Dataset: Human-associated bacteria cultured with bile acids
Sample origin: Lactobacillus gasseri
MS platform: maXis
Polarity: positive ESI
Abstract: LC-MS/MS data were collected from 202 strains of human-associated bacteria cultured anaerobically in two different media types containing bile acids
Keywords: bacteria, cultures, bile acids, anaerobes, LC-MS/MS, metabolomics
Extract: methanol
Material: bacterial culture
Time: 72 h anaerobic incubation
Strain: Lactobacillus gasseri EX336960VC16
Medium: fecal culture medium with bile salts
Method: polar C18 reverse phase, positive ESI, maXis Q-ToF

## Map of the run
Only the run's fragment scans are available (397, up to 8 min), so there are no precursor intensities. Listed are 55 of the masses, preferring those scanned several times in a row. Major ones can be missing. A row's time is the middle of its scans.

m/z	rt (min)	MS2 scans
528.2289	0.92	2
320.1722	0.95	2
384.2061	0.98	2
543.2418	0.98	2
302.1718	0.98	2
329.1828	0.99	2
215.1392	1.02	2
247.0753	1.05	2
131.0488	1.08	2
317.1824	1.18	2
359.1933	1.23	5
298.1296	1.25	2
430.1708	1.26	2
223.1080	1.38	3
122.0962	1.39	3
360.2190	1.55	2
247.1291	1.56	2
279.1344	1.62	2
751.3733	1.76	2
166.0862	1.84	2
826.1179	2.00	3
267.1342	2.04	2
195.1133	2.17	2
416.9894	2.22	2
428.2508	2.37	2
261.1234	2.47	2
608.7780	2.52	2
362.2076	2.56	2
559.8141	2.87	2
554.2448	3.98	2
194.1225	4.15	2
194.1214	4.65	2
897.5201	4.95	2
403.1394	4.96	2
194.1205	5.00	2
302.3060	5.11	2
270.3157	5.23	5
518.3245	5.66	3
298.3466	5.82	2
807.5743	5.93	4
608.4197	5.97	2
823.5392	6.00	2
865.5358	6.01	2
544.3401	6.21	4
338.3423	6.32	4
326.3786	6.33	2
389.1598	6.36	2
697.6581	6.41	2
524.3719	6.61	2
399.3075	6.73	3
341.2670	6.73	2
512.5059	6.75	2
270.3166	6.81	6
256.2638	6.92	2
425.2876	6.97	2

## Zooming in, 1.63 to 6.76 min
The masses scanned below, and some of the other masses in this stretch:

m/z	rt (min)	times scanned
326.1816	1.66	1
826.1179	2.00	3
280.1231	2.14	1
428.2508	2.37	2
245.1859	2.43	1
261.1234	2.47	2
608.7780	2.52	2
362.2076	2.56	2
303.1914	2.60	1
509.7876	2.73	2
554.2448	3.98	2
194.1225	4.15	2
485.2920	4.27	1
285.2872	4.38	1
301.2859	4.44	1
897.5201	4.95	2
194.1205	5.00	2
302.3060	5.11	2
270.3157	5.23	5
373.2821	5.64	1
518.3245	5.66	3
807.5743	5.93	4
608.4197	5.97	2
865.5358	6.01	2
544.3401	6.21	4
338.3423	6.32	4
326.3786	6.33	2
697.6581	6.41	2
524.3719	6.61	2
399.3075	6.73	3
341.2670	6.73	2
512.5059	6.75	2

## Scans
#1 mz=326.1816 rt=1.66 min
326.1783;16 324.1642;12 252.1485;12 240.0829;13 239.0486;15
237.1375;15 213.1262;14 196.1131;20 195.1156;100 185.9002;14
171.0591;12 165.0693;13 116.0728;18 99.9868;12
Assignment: Unknown.

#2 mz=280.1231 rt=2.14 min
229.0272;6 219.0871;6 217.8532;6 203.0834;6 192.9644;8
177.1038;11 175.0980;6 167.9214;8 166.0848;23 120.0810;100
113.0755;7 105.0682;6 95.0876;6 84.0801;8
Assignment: Fragments with one fitting formula: 120.0810 C8H10N+. Commonly read as 120.0810 (phenylalanine immonium), though other structures fit.

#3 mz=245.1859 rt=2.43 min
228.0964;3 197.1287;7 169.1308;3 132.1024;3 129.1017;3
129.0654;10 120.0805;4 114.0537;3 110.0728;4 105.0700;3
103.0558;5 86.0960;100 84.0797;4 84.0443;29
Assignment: Ion C12H25N2O3+, likely [M+H]+ of C12H24N2O3; structure open. (p = 0.95). Class: Carboxylic acids and derivatives.
Peak formulas, by exact mass:
  84.0443 C4H6NO+
  86.0960 C5H12N+
  120.0805 C8H10N+
  129.0654 C5H9N2O2+
  197.1287 C10H17N2O2+

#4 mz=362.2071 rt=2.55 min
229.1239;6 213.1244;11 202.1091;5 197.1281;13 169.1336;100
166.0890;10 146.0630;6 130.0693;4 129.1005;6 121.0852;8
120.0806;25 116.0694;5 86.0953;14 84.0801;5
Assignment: Ion C19H28N3O4+, likely [M+H]+ of C19H27N3O4; structure open. (p = 0.91). Class: Carboxylic acids and derivatives.
Peak formulas, by exact mass:
  84.0801 C5H10N+
  120.0806 C8H10N+
  169.1336 C9H17N2O+
  197.1281 C10H17N2O2+
  213.1244 C10H17N2O3+
Chance of each structure:
  Leu-Thr-Phe, CC(C)CC(N)C(=O)NC(C(=O)NC(Cc1ccccc1)C(=O)O)C(C)O as [M+H-H2O]+, p=6%
  Pro-Val-Phe, CC(C)C(NC(=O)C1CCCN1)C(=O)NC(Cc1ccccc1)C(=O)O as [M+H]+, p=4%
  something else, p=90%

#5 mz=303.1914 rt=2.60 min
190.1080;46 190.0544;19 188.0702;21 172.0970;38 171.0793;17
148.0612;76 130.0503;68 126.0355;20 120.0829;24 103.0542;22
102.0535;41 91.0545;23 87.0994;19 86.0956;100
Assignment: Ion formula C14H27N2O5+; adduct and structure open. (p = 0.96). Class: Carboxylic acids and derivatives.
Peak formulas, by exact mass:
  86.0956 C5H12N+
  91.0545 C7H7+
  103.0542 C8H7+
  130.0503 C5H8NO3+
  148.0612 C5H10NO4+
  172.0970 C8H14NO3+
  190.1080 C8H16NO4+

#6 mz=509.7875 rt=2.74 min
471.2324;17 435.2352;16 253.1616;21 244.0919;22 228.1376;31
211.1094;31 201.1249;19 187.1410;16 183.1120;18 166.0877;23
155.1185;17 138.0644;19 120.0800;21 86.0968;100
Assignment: Fragments with one fitting formula: 155.1185 C8H15N2O+, 120.0800 C8H10N+, 86.0968 C5H12N+. Commonly read as 120.0800 (phenylalanine immonium), 86.0968 (leucine or isoleucine immonium), though other structures fit.

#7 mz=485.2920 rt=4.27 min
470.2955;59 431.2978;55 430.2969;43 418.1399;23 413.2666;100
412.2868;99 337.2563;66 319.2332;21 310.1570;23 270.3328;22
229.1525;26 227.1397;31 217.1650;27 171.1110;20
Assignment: No confident match or formula.

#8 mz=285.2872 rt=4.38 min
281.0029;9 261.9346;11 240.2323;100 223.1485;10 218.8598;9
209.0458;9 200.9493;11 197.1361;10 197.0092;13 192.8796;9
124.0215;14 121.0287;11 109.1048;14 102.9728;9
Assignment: Unassigned.

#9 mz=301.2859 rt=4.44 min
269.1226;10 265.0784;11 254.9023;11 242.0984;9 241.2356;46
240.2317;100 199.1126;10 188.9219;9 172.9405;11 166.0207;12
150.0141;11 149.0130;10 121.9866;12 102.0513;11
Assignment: Ion C17H37N2O2+, likely [M+H]+ of C17H36N2O2; structure open. Some main peaks are unassigned, so the spectrum may be mixed.

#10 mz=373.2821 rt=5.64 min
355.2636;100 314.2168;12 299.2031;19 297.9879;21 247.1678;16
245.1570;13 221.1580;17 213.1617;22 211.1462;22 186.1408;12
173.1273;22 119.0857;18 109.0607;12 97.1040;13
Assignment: Fragments with one fitting formula: 119.0857 C9H11+.

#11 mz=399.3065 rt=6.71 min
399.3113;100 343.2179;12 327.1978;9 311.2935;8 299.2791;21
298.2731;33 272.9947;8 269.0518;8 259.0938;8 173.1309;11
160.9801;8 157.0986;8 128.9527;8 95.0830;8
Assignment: Unassigned.

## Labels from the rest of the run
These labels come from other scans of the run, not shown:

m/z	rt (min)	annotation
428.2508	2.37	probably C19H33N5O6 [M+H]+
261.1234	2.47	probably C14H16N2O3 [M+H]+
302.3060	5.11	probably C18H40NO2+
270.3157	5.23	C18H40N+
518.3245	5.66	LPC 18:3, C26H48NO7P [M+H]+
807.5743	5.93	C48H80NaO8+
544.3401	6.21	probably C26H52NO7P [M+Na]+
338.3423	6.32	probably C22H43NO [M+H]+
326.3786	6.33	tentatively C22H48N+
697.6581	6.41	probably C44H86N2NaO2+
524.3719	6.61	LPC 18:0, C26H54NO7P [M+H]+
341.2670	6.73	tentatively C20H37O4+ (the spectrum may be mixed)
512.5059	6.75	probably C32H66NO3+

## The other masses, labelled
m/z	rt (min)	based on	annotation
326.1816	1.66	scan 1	unknown
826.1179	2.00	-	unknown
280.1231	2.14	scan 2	unknown
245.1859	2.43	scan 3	probably C12H24N2O3 [M+H]+
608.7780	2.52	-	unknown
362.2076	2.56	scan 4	probably C19H27N3O4 [M+H]+
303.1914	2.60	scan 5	C14H27N2O5+
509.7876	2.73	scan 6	unknown
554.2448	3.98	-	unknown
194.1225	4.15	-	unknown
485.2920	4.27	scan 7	unknown
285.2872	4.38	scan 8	unknown
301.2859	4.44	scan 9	probably C17H36N2O2 [M+H]+ (the spectrum may be mixed)
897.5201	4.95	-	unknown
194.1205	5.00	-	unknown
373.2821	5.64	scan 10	unknown
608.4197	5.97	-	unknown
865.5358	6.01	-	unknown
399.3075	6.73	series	likely a PEG-type polymer or detergent, one of a series 44.026 Da apart in neutral mass